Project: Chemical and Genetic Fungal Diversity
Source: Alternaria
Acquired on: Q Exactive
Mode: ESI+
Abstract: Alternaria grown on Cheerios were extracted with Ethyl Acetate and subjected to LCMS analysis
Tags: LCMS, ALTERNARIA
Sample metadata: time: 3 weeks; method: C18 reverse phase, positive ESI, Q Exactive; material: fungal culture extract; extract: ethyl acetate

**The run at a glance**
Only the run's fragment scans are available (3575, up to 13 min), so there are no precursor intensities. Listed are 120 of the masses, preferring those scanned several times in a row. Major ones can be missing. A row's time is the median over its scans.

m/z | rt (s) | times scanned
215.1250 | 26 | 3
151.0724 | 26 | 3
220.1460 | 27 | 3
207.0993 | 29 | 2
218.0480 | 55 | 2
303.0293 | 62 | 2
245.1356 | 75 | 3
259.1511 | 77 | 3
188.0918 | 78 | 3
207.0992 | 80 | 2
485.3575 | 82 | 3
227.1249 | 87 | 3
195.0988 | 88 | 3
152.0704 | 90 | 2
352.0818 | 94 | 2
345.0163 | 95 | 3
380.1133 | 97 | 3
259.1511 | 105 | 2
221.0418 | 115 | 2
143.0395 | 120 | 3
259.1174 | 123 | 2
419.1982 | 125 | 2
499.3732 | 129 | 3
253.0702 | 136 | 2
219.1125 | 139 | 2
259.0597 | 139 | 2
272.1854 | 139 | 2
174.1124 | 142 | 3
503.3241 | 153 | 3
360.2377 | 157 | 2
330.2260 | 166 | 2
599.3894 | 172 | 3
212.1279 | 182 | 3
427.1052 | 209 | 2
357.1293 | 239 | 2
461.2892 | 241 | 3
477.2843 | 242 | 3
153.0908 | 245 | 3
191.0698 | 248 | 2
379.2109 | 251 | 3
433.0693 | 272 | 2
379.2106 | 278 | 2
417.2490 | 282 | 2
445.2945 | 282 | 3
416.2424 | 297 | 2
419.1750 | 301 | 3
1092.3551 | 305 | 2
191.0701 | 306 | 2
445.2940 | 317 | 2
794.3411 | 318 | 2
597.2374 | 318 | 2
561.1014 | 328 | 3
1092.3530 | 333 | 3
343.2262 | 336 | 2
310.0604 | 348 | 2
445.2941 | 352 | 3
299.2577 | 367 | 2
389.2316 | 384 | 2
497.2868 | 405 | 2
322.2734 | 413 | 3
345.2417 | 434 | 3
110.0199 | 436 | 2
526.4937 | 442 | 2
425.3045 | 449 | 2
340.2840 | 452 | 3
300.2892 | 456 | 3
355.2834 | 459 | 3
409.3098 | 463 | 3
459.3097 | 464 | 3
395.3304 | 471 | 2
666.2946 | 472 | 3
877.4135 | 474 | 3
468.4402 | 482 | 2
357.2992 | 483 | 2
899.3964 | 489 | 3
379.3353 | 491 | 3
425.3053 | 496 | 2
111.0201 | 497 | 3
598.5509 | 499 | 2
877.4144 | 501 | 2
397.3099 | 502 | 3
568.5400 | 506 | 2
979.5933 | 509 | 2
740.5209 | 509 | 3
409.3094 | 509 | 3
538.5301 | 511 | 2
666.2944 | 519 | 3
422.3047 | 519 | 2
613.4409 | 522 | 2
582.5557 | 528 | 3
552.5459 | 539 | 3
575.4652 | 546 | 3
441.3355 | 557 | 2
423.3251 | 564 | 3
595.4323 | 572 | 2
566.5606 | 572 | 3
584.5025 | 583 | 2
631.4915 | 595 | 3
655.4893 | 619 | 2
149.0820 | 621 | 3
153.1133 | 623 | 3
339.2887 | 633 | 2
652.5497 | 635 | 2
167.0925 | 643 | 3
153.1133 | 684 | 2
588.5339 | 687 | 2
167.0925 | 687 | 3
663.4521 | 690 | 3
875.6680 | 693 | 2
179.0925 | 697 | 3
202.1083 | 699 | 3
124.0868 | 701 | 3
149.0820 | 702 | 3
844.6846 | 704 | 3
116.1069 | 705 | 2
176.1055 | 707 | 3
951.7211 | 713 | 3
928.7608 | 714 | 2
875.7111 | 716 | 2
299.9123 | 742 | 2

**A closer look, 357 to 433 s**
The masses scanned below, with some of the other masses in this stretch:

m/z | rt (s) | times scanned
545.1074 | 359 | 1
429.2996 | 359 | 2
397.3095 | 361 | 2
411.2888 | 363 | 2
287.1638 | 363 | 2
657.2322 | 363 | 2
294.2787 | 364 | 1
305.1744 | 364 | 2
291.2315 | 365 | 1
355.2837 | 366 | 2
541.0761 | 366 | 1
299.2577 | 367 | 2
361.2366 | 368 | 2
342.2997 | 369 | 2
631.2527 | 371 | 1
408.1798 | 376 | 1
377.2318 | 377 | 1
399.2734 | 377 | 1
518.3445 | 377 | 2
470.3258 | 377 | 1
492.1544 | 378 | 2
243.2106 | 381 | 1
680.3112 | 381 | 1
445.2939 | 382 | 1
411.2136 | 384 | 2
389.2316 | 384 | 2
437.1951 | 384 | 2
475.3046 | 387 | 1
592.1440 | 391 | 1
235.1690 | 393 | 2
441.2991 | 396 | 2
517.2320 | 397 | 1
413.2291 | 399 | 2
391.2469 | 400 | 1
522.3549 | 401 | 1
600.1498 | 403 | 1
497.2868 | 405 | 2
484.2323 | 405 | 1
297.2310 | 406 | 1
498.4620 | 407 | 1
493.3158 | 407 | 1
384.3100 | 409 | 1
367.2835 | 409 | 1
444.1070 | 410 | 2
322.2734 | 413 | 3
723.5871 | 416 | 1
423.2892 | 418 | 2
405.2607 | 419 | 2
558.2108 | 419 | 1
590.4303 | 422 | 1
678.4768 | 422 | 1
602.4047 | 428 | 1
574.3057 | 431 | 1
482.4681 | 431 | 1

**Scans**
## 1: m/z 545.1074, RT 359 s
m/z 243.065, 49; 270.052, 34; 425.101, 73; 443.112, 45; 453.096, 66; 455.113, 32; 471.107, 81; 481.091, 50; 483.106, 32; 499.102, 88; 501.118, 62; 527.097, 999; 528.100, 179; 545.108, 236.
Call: The ion is C29H21O11+. (p = 1.00).
Peaks: 243.065 C14H11O4+; 425.101 C26H17O6+; 443.112 C26H19O7+; 453.096 C27H17O7+ (C2H4O4 lost); 471.107 C27H19O8+ (C2H2O3 lost); 481.091 C28H17O8+ (CH2O2 + H2O lost); 499.102 C28H19O9+ (CH2O2 lost); 501.118 C28H21O9+ (CO2 lost); 527.097 C29H19O10+ (H2O lost); 545.108 C29H21O11+ (precursor)

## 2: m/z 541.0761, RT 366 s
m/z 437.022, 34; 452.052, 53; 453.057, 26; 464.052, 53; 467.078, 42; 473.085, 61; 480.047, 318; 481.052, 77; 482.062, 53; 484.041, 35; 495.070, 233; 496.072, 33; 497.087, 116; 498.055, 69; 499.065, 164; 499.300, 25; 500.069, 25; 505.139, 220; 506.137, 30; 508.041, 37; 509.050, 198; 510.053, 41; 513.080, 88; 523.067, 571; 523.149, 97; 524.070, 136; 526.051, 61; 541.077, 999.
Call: Likely formula C29H16O11 ([M+H]+, ion C29H17O11+). (p = 0.94).
Peaks: 495.070 C28H15O9+ (CH2O2 lost); 497.087 C28H17O9+ (CO2 lost); 499.065 C27H15O10+ (C2H2O lost); 513.080 C28H17O10+ (CO lost); 523.067 C29H15O10+ (H2O lost); 541.077 C29H17O11+ (precursor)

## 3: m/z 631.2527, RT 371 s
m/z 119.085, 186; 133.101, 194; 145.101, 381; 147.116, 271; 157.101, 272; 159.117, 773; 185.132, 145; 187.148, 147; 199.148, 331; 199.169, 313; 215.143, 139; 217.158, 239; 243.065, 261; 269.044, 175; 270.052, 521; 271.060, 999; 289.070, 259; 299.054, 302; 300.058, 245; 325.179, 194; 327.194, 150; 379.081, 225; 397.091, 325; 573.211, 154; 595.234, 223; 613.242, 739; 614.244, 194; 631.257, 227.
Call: Level 4: C36H38O10 | [M+H]+.
Peaks: 119.085 C9H11+; 133.101 C10H13+; 145.101 C11H13+; 147.116 C11H15+; 157.101 C12H13+; 159.117 C12H15+; 185.132 C14H17+; 187.148 C14H19+; 199.148 C15H19+; 199.169 C12H23O2+; 215.143 C15H19O+; 217.158 C15H21O+; 243.065 C14H11O4+; 269.044 C15H9O5+; 270.052 C15H10O5+•; 271.060 C15H11O5+; 289.070 C15H13O6+; 299.054 C16H11O6+; 325.179 C21H25O3+; 327.194 C21H27O3+; 379.081 C21H15O7+; 397.091 C21H17O8+; 573.211 C33H33O9+ (C3H6O lost); 595.234 C36H35O8+ (2 H2O lost); 613.242 C36H37O9+ (H2O lost); 631.257 C36H39O10+ (precursor)

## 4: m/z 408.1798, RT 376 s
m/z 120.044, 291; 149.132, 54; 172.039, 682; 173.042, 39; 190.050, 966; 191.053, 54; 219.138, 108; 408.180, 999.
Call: Tentative composition C24H26NO5+. (p = 0.76).
Peaks: 120.044 C7H6NO+; 149.132 C11H17+; 172.039 C10H6NO2+; 190.050 C10H8NO3+; 219.138 C14H19O2+; 408.180 C24H26NO5+ (precursor)

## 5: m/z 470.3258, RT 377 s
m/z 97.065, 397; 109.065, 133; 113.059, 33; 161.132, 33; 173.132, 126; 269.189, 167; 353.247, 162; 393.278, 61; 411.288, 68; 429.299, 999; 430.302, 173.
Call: The ion is C29H44NO4+. Another ion of the same compound would help confirm this. (p = 0.94).
Peaks: 97.065 C6H9O+; 109.065 C7H9O+; 173.132 C13H17+; 269.189 C19H25O+; 353.247 C24H33O2+; 393.278 C27H37O2+ (C2H7NO2 lost); 411.288 C27H39O3+ (C2H5NO lost); 429.299 C27H41O4+ (C2H3N lost)

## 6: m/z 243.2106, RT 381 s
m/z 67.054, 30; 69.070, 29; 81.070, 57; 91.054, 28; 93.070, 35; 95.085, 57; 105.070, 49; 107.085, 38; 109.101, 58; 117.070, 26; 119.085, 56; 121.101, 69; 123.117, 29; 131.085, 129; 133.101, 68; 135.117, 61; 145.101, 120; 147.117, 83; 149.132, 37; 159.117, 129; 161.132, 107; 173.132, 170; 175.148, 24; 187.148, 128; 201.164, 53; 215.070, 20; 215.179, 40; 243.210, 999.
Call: The ion is C18H27+. (p = 1.00).
Peaks: 67.054 C5H7+; 69.070 C5H9+; 81.070 C6H9+; 91.054 C7H7+; 93.070 C7H9+; 95.085 C7H11+; 105.070 C8H9+; 107.085 C8H11+; 109.101 C8H13+; 117.070 C9H9+; 119.085 C9H11+; 121.101 C9H13+; 123.117 C9H15+; 131.085 C10H11+; 133.101 C10H13+; 135.117 C10H15+; 145.101 C11H13+ (C7H14 lost); 147.117 C11H15+ (C7H12 lost); 149.132 C11H17+ (C7H10 lost); 159.117 C12H15+ (C6H12 lost); 161.132 C12H17+ (C6H10 lost); 173.132 C13H17+ (C5H10 lost); 175.148 C13H19+ (C5H8 lost); 187.148 C14H19+ (C4H8 lost); 201.164 C15H21+ (C3H6 lost); 215.179 C16H23+ (C2H4 lost); 243.210 C18H27+ (precursor)
Structure candidates for C18H28O [M+H-H2O]+, most likely first: CCC=CCC=CCC=CC=CC(O)CC=CCC (in silico) (4%); CCC=CCC=CC=CC(O)CC=CCC=CCC (in silico) (3%); CCC=CCC=CCC=CCC=CC=CC(O)CC (in silico) (3%); none of these (90%)

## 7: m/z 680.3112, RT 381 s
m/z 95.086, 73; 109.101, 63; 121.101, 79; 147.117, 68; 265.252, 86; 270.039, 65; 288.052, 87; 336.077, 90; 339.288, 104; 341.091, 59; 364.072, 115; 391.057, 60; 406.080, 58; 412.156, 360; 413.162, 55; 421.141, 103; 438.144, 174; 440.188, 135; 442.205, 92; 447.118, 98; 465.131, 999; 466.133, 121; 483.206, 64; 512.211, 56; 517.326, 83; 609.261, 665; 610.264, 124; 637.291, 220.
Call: Fragments with one fitting formula: 147.117 C11H15+, 121.101 C9H13+, 109.101 C8H13+, 95.086 C7H11+.

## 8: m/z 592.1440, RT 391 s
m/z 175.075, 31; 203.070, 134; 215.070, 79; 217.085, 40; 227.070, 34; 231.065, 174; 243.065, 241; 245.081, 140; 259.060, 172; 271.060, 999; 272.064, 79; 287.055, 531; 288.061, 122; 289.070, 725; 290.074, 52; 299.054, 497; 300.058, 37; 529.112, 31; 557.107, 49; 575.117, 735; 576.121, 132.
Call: Likely formula C30H22O12 ([M+NH4]+, ion C30H26NO12+). (p = 0.98).
Peaks: 203.070 C12H11O3+; 215.070 C13H11O3+; 217.085 C13H13O3+; 231.065 C13H11O4+; 243.065 C14H11O4+; 245.081 C14H13O4+; 259.060 C14H11O5+; 271.060 C15H11O5+; 287.055 C15H11O6+; 289.070 C15H13O6+; 299.054 C16H11O6+; 557.107 C30H21O11+ (H2O + NH3 lost); 575.117 C30H23O12+ (NH3 lost)

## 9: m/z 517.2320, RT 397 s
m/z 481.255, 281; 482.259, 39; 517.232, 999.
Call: Likely formula C27H39ClO6 ([M+Na]+, ion C27H39ClNaO6+). (p = 0.97).
Peaks: 481.255 C27H38NaO6+ (HCl lost); 517.232 C27H39ClNaO6+ (precursor)

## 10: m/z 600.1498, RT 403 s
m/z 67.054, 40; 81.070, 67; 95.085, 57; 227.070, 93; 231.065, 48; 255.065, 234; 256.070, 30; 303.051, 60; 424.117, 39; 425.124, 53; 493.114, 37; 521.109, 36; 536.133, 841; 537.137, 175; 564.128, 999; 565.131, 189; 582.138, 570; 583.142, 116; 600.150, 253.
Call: Mass differences fit H2O to 582.138, 2 H2O to 564.128, CH2O2 + H2O to 536.133. Tentative formulas, best first: C32H26NO11+ 0.87. If right, neutral C32H25NO11, [M+H]+. Under C32H26NO11+: assigned product ions: 582.138 C32H24NO10+, 564.128 C32H22NO9+, 536.133 C31H22NO8+, 425.124 C23H21O8+, 255.065 C15H11O4+, 231.065 C13H11O4+, 227.070 C14H11O3+, 95.085 C7H11+, 81.070 C6H9+, 67.054 C5H7+.

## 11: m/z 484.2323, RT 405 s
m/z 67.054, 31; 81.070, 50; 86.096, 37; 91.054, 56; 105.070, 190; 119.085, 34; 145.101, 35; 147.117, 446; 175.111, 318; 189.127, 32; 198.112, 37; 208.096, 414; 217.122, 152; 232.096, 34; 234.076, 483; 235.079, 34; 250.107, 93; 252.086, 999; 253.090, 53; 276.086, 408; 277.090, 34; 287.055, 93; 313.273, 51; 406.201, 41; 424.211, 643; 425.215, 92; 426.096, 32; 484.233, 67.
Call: The ion is C27H34NO7+. (p = 0.94).
Peaks: 81.070 C6H9+; 91.054 C7H7+; 105.070 C8H9+; 147.117 C11H15+; 175.111 C12H15O+; 208.096 C11H14NO3+; 217.122 C14H17O2+; 234.076 C12H12NO4+; 250.107 C13H16NO4+; 252.086 C12H14NO5+; 276.086 C14H14NO5+; 287.055 C15H11O6+; 406.201 C25H28NO4+ (C2H6O3 lost); 424.211 C25H30NO5+ (C2H4O2 lost); 484.233 C27H34NO7+ (precursor)

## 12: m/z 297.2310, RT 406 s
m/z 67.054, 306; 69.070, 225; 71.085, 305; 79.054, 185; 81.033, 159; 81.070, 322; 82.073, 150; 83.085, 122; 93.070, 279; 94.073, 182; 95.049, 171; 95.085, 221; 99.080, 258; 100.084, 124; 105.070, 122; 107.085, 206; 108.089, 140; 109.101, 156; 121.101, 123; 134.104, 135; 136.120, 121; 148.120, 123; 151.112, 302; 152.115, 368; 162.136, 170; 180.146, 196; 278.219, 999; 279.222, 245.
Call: Fragments with one fitting formula: 121.101 C9H13+, 109.101 C8H13+, 107.085 C8H11+, 105.070 C8H9+, 95.085 C7H11+, 95.049 C6H7O+, 93.070 C7H9+, 83.085 C6H11+, 81.070 C6H9+, 81.033 C5H5O+, 79.054 C6H7+, 71.085 C5H11+, 69.070 C5H9+, 67.054 C5H7+.

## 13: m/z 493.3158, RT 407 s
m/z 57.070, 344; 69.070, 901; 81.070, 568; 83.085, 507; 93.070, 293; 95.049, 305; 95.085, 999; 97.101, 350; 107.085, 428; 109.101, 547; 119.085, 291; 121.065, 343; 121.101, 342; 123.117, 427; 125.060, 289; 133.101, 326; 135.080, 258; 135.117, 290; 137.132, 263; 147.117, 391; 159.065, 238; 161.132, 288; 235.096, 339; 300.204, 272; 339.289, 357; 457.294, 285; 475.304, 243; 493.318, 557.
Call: The ion is C28H45O7+. (p = 0.97).
Peaks: 57.070 C4H9+; 69.070 C5H9+; 81.070 C6H9+; 83.085 C6H11+; 93.070 C7H9+; 95.049 C6H7O+; 95.085 C7H11+; 97.101 C7H13+; 107.085 C8H11+; 109.101 C8H13+; 119.085 C9H11+; 121.065 C8H9O+; 121.101 C9H13+; 123.117 C9H15+; 125.060 C7H9O2+; 133.101 C10H13+; 135.080 C9H11O+; 135.117 C10H15+; 137.132 C10H17+; 147.117 C11H15+; 159.065 C7H11O4+; 161.132 C12H17+; 235.096 C13H15O4+; 339.289 C21H39O3+; 457.294 C28H41O5+ (2 H2O lost); 475.304 C28H43O6+ (H2O lost); 493.318 C28H45O7+ (precursor)

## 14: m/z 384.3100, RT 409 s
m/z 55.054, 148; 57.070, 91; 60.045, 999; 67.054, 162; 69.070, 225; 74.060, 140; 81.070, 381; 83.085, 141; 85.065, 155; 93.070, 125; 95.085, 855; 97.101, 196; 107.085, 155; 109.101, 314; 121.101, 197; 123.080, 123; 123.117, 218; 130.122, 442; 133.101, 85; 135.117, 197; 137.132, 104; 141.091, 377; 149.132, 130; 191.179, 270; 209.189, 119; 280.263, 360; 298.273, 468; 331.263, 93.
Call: The ion is C22H42NO4+. (p = 0.99).
Peaks: 55.054 C4H7+; 57.070 C4H9+; 67.054 C5H7+; 69.070 C5H9+; 81.070 C6H9+; 83.085 C6H11+; 85.065 C5H9O+; 93.070 C7H9+; 95.085 C7H11+; 97.101 C7H13+; 107.085 C8H11+; 109.101 C8H13+; 121.101 C9H13+; 123.080 C8H11O+; 123.117 C9H15+; 133.101 C10H13+; 135.117 C10H15+; 137.132 C10H17+; 141.091 C8H13O2+; 149.132 C11H17+; 191.179 C14H23+; 209.189 C14H25O+; 280.263 C18H34NO+; 298.273 C18H36NO2+ (C4H6O2 lost); 331.263 C22H35O2+ (2 H2O + NH3 lost)

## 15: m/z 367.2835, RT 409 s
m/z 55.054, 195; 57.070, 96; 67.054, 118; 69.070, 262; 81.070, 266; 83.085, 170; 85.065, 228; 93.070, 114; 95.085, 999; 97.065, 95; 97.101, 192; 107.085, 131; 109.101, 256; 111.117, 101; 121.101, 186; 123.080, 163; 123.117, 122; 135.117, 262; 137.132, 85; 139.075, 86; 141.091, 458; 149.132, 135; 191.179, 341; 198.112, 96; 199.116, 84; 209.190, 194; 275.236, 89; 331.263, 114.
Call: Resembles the [M+H-H2O]+ spectrum of MG 16:1 (m/z 311.2581); the precursor differs by +C3H4O. That gives C22H39O4+. Treat the relationship as a lead only.
Peaks: 55.054 C4H7+; 57.070 C4H9+; 67.054 C5H7+; 69.070 C5H9+; 81.070 C6H9+; 83.085 C6H11+; 85.065 C5H9O+; 93.070 C7H9+; 95.085 C7H11+; 97.065 C6H9O+; 97.101 C7H13+; 107.085 C8H11+; 109.101 C8H13+; 111.117 C8H15+; 121.101 C9H13+; 123.080 C8H11O+; 123.117 C9H15+; 135.117 C10H15+; 137.132 C10H17+; 139.075 C8H11O2+; 141.091 C8H13O2+; 149.132 C11H17+; 275.236 C19H31O+ (C3H8O3 lost)

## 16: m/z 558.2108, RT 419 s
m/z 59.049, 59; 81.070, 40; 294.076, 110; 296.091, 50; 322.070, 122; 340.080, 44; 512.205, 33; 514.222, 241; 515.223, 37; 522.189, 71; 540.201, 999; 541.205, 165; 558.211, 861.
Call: Likely formula C32H31NO8 ([M+H]+, ion C32H32NO8+). (p = 0.84).
Peaks: 59.049 C3H7O+; 81.070 C6H9+; 294.076 C17H12NO4+; 296.091 C17H14NO4+; 322.070 C18H12NO5+; 514.222 C31H32NO6+ (CO2 lost); 522.189 C32H28NO6+ (2 H2O lost); 540.201 C32H30NO7+ (H2O lost); 558.211 C32H32NO8+ (precursor)

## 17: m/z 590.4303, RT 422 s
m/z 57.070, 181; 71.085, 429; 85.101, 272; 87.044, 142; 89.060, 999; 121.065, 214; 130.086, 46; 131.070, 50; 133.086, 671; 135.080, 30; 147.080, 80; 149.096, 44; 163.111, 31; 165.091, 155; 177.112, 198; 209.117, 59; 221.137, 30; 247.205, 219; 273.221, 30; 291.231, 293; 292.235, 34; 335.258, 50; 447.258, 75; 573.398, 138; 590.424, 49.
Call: Fragments with one fitting formula: 133.086 C6H13O3+, 121.065 C8H9O+, 89.060 C4H9O2+, 87.044 C4H7O2+, 85.101 C6H13+, 71.085 C5H11+, 57.070 C4H9+.

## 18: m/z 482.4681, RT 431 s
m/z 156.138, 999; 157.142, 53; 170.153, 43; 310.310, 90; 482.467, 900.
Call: Tentative composition C29H60N3O2+. (p = 0.52).
Peaks: 156.138 C9H18NO+; 170.153 C10H20NO+; 310.310 C20H40NO+; 482.467 C29H60N3O2+ (precursor)

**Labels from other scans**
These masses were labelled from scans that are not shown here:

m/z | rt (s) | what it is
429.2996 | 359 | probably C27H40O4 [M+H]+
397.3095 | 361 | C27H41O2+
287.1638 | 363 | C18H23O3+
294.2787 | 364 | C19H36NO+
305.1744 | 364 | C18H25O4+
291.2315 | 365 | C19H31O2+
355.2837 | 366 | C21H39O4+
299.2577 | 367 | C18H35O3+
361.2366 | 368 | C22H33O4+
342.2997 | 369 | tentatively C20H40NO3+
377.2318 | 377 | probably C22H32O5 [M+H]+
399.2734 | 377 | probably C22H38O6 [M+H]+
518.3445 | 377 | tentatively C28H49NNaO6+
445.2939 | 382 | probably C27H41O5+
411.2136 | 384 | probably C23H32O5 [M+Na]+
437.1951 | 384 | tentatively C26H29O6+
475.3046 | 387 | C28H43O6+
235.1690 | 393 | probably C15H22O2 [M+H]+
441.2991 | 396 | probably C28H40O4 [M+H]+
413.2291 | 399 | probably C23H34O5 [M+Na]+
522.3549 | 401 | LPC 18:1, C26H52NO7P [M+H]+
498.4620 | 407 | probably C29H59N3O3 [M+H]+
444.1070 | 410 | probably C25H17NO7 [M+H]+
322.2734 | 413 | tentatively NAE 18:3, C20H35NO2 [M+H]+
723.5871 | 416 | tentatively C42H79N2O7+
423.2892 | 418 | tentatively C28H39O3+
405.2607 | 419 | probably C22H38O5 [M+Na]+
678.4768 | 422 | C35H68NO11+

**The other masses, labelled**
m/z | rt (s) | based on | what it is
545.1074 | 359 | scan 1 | C29H21O11+
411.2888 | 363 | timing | probably [M+H-H2O]+ of the molecule that gives 429.2996 (C27H40O4)
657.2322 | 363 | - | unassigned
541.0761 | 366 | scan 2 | probably C29H16O11 [M+H]+
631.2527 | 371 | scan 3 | probably C36H38O10 [M+H]+
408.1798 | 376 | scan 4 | tentatively C24H26NO5+
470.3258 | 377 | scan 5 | probably C29H44NO4+
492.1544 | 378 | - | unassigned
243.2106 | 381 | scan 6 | C18H27+
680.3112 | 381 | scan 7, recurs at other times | unassigned (perhaps background, or a peak's tail)
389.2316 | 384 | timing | probably [M+H]+ of the molecule that gives 411.2136 (C23H32O5)
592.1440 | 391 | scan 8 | probably C30H22O12 [M+NH4]+
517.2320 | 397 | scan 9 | probably C27H39ClO6 [M+Na]+
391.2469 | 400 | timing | probably [M+H]+ of the molecule that gives 413.2291 (C23H34O5)
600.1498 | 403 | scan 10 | unassigned
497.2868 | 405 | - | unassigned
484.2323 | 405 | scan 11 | C27H34NO7+
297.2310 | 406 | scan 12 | unassigned
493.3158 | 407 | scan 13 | C28H45O7+
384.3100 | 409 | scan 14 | C22H42NO4+
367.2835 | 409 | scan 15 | C22H39O4+
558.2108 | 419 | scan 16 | probably C32H31NO8 [M+H]+
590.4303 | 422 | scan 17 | unassigned
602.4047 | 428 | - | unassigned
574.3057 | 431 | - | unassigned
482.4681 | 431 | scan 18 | tentatively C29H60N3O2+

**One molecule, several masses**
- At 359 s, 2 masses probably come from one molecule, C27H40O4: 429.2996 [M+H]+ and 411.2888 [M+H-H2O]+.
- At 384 s, 2 masses probably come from one molecule, C23H32O5: 411.2136 [M+Na]+ and 389.2316 [M+H]+.
- At 399 s, 2 masses probably come from one molecule, C23H34O5: 413.2291 [M+Na]+ and 391.2469 [M+H]+.